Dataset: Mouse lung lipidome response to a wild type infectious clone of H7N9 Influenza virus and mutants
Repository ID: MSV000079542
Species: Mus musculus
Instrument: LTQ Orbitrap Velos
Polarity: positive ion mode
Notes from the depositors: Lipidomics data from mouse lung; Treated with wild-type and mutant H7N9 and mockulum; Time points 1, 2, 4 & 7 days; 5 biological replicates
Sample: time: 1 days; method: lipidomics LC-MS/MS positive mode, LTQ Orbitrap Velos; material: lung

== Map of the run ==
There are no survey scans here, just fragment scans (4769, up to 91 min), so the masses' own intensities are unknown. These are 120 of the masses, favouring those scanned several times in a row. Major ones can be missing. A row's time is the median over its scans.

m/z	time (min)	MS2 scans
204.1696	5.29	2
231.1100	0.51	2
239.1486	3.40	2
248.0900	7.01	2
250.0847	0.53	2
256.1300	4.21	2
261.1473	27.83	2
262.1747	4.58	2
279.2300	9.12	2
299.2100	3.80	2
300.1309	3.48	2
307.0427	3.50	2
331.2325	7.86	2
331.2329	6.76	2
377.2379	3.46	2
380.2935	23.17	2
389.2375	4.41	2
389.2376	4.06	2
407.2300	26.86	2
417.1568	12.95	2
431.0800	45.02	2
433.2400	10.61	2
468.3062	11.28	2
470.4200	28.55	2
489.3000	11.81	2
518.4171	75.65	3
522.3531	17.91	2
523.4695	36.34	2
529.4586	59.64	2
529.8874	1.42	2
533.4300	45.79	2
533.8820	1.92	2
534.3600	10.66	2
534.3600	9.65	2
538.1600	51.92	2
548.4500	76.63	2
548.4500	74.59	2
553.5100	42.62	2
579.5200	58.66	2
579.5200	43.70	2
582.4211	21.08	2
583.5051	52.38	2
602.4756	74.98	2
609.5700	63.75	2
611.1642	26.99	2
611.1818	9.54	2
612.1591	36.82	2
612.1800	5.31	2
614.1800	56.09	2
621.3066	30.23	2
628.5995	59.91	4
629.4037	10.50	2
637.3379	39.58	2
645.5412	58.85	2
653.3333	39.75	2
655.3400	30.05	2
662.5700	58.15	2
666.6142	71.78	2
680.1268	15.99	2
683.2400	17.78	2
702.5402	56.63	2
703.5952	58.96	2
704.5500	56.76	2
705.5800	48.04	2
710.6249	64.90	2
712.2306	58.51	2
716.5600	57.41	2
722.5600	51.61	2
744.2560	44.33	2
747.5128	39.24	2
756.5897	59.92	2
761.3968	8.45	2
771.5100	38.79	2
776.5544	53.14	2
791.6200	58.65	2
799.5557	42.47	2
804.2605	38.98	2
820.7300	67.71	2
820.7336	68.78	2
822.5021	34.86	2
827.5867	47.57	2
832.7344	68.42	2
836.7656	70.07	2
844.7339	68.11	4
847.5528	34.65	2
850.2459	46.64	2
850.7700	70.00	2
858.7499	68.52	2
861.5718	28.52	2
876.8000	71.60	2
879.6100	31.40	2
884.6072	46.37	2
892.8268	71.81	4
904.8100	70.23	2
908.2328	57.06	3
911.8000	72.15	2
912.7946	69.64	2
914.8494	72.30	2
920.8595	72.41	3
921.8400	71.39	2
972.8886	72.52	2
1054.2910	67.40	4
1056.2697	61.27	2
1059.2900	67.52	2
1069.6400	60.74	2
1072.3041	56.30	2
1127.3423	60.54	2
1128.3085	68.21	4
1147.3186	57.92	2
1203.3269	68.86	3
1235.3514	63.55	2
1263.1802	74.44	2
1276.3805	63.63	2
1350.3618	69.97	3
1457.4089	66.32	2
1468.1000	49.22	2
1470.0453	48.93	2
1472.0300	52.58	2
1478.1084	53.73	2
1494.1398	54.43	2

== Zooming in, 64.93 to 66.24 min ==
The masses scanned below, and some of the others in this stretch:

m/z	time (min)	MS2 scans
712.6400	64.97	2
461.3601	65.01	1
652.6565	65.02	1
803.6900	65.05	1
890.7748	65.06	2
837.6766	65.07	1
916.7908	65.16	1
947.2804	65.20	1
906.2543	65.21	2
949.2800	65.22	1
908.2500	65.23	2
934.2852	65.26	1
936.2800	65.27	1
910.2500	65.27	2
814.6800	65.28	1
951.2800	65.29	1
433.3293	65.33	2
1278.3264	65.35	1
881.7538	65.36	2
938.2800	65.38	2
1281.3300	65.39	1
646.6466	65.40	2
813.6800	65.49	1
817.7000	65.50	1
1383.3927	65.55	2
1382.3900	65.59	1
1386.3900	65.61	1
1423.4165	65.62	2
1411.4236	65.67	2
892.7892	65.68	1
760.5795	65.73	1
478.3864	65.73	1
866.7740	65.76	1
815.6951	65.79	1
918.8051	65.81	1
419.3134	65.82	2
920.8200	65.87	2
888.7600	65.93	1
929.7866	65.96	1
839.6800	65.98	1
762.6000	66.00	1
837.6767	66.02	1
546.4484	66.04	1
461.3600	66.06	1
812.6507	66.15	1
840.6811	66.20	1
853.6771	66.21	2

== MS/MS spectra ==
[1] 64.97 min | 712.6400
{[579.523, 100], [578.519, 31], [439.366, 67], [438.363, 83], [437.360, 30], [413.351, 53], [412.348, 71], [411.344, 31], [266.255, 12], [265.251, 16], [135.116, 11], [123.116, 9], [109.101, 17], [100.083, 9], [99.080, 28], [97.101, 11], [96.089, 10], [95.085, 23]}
Ion formula probably C43H86NO6+.

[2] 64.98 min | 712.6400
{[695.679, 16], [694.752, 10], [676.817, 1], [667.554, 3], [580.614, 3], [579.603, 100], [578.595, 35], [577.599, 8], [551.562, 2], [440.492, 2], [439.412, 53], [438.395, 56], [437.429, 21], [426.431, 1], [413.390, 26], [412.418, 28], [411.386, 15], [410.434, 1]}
Ion formula probably C43H86NO6+. Confidence 0.84.
Annotated peaks:
  m/z 579.603 C39H79O2+ loss of C4H7NO4
  m/z 439.412 C28H55O3+
  m/z 438.395 C27H52NO3+

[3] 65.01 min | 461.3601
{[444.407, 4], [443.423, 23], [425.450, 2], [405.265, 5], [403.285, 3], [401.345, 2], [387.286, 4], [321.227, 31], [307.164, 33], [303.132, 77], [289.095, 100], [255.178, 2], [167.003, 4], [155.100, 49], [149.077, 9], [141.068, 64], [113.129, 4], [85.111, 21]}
Ion formula C29H49O4+; adduct and structure open. This scan alone may not settle the call. Much of the strong signal is not assigned to this ion.

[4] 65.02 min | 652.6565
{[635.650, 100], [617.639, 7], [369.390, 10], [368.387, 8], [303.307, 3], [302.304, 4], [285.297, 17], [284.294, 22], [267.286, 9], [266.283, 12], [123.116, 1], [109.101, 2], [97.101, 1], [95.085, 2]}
Ion formula C42H86NO3+; adduct and structure open. Much of the strong signal is not assigned to this ion.

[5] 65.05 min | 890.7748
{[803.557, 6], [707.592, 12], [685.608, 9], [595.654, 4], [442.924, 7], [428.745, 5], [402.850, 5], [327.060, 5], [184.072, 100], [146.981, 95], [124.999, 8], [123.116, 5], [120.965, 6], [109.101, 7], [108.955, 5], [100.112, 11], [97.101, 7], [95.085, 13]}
Fragments with one fitting formula: 123.116 C9H15+, 109.101 C8H13+, 100.112 C6H14N+, 97.101 C7H13+, 95.085 C7H11+.

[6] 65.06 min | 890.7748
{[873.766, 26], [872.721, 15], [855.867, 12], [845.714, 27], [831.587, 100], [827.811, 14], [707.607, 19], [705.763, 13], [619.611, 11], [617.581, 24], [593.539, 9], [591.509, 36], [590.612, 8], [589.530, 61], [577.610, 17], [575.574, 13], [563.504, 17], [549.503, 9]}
Ion formula probably C55H104NO7+. This scan alone may not settle the call.

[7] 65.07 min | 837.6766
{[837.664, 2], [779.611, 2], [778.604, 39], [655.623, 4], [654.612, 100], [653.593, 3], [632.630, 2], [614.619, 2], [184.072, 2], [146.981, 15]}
Probably SM 42:1;O2, C47H95N2O6P, as [M+Na]+. Confidence 0.83.
Annotated peaks:
  m/z 778.604 C44H86NNaO6P+ loss of C3H9N
  m/z 654.612 C42H81NNaO2+ loss of C5H14NO4P
  m/z 146.981 C2H5NaO4P+

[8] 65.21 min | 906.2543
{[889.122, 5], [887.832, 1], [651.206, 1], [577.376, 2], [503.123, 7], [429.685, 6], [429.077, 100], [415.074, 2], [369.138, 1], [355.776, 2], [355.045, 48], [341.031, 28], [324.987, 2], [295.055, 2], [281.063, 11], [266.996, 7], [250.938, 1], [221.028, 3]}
Reads as siloxane background ion. This scan alone may not settle the call. Confidence 0.93.

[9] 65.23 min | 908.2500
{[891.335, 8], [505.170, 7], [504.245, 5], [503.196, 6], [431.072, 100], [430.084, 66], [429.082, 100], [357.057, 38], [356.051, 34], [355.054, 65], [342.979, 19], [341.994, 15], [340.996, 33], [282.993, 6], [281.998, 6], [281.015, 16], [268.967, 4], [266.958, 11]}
Reads as siloxane background ion. This scan alone may not settle the call. Confidence 0.93.

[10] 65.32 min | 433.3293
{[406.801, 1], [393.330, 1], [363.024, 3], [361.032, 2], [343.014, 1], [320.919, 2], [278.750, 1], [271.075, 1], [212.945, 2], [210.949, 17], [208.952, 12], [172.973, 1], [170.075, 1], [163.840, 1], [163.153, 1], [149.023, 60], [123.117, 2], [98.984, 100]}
Ion formula probably C27H45O4+. Much of the strong signal is not assigned to this ion.

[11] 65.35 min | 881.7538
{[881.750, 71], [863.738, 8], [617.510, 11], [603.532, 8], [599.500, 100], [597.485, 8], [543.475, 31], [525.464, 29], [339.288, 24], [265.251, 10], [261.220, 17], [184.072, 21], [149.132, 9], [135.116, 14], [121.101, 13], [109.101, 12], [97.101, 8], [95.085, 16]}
Fragments with one fitting formula: 149.132 C11H17+, 135.116 C10H15+, 121.101 C9H13+, 109.101 C8H13+, 97.101 C7H13+, 95.085 C7H11+.

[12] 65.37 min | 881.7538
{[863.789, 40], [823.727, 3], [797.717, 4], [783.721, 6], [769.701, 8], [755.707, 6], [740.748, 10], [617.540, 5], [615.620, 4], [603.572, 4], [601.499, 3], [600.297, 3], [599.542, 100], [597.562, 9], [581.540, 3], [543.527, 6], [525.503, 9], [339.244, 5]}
Ion formula C57H101O6+; adduct and structure open. This scan alone may not settle the call.

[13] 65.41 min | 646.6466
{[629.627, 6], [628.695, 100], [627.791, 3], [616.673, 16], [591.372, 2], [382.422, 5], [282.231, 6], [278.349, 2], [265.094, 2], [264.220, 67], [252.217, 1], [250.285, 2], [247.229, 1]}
Ion formula C43H84NO2+; adduct and structure open. This scan alone may not settle the call. Much of the strong signal is not assigned to this ion.

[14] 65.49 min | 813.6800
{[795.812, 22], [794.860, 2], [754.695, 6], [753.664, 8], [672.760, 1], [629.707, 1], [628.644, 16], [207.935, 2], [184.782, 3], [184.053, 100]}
Ion formula probably C47H94N2O6P+. Another ion of the same compound would help confirm this.

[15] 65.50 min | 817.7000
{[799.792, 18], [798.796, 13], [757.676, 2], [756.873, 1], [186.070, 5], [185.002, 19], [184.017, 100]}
Ion formula probably C47H96N2O6P+. The selected precursor is its M+2 isotope peak.

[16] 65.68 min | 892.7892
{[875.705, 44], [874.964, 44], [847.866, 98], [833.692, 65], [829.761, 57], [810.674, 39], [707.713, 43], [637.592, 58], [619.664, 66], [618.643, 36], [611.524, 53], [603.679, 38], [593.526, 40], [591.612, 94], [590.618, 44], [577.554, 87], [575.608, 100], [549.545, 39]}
Ion formula probably C55H106NO7+. Another ion of the same compound would help confirm this.

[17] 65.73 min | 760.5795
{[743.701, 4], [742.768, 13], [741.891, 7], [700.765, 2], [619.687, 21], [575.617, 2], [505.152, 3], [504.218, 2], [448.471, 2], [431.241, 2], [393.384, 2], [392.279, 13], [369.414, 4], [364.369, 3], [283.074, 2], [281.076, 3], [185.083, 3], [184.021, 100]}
Ion formula probably C42H83NO8P+.

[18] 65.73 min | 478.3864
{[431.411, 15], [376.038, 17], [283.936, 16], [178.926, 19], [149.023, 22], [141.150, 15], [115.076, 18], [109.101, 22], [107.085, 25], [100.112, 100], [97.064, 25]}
Ion formula probably C29H52NO4+. Confidence 0.85.
Chance of each structure for C29H51NO4 [M+H]+:
  CCCCCC=CCC=CCC(CC1OC(=O)C1CCCCCC)OC(=O)C(NC)C(C)CC: 0.16
  something else: 0.84
Annotated peaks:
  m/z 149.023 C8H5O3+
  m/z 109.101 C8H13+
  m/z 107.085 C8H11+
  m/z 100.112 C6H14N+
  m/z 97.064 C6H9O+

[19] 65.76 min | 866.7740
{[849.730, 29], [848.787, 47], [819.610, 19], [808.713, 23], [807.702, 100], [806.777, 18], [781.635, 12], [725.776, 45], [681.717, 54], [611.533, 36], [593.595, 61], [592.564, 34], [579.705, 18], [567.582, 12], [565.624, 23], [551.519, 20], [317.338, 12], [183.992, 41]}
Ion formula probably C53H104NO7+. Another ion of the same compound would help confirm this.

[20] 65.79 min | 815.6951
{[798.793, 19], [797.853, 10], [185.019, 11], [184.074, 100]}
Ion C47H96N2O6P+, likely [M+H]+ of C47H95N2O6P; structure open. Confidence 0.90.

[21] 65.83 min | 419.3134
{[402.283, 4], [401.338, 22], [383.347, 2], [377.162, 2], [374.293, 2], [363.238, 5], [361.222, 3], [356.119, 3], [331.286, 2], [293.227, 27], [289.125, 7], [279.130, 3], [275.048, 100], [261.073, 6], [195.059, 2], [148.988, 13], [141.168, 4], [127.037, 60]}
Ion formula C26H43O4+; adduct and structure open. This scan alone may not settle the call. Much of the strong signal is not assigned to this ion.

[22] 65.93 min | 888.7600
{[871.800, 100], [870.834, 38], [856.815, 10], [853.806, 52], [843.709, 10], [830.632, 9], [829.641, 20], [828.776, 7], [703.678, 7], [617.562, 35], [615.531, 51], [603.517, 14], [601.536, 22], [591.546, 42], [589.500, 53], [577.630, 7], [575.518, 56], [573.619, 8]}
Ion formula probably C53H103NNaO7+. Another ion of the same compound would help confirm this.

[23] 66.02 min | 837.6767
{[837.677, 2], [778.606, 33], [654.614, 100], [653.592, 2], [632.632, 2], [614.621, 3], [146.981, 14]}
Probably SM 42:1;O2, C47H95N2O6P, as [M+Na]+. Confidence 0.83.
Annotated peaks:
  m/z 837.677 C47H95N2NaO6P+ precursor
  m/z 778.606 C44H86NNaO6P+ loss of C3H9N
  m/z 146.981 C2H5NaO4P+

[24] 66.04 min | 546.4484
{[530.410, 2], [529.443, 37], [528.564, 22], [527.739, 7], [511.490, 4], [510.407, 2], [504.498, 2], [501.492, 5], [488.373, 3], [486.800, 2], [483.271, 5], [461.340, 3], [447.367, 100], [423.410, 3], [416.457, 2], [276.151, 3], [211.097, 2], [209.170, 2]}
Ion formula probably C34H60NO4+. Confidence 0.54.
Annotated peaks:
  m/z 447.367 C28H49NO3+•

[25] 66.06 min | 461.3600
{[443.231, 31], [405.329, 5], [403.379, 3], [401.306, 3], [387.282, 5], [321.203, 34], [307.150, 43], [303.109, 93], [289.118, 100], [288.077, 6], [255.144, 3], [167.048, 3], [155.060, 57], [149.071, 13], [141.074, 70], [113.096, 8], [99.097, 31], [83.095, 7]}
Ion formula C29H49O4+; adduct and structure open. This scan alone may not settle the call. Much of the strong signal is not assigned to this ion.

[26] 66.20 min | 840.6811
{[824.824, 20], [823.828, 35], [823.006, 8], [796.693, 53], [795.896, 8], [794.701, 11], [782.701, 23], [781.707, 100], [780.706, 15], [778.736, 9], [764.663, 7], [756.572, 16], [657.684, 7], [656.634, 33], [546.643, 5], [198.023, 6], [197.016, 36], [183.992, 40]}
Ion formula probably C49H95NO7P+. This scan alone may not settle the call.

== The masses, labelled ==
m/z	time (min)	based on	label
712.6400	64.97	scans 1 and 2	tentatively C43H86NO6+
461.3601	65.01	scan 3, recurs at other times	probably C29H49O4+ (the spectrum may be mixed) (perhaps background, or a peak's tail)
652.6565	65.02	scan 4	probably C42H86NO3+ (the spectrum may be mixed)
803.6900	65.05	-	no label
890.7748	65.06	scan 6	tentatively C55H104NO7+
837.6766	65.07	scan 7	likely SM 42:1;O2, C47H95N2O6P [M+Na]+
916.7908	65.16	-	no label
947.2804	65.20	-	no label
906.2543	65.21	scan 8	probably a siloxane background ion
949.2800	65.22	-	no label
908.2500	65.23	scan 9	probably a siloxane background ion
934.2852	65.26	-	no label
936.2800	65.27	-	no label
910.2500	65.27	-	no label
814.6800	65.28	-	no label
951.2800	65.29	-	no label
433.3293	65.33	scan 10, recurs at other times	tentatively C27H45O4+ (the spectrum may be mixed) (perhaps background, or a peak's tail)
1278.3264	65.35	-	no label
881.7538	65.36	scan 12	probably C57H101O6+
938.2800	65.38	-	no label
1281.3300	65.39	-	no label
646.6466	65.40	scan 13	probably C43H84NO2+ (the spectrum may be mixed)
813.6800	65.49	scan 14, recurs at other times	tentatively C47H94N2O6P+ (perhaps background, or a peak's tail)
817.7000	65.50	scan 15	perhaps an isotope peak of C47H96N2O6P+
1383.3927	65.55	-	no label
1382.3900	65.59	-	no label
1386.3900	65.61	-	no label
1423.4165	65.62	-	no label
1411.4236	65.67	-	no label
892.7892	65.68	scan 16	tentatively C55H106NO7+
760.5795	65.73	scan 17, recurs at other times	tentatively C42H83NO8P+ (perhaps background, or a peak's tail)
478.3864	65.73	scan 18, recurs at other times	tentatively C29H52NO4+ (perhaps background, or a peak's tail)
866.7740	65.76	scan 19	tentatively C53H104NO7+
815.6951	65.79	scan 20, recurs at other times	probably C47H95N2O6P [M+H]+ (perhaps background, or a peak's tail)
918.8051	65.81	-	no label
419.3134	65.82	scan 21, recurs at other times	probably C26H43O4+ (the spectrum may be mixed) (perhaps background, or a peak's tail)
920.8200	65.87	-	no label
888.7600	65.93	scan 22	tentatively C53H103NNaO7+
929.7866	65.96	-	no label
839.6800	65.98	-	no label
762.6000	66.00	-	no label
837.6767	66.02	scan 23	likely SM 42:1;O2, C47H95N2O6P [M+Na]+
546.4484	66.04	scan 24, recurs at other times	tentatively C34H60NO4+ (perhaps background, or a peak's tail)
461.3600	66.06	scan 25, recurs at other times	probably C29H49O4+ (the spectrum may be mixed) (perhaps background, or a peak's tail)
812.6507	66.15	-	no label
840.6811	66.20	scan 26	tentatively C49H95NO7P+
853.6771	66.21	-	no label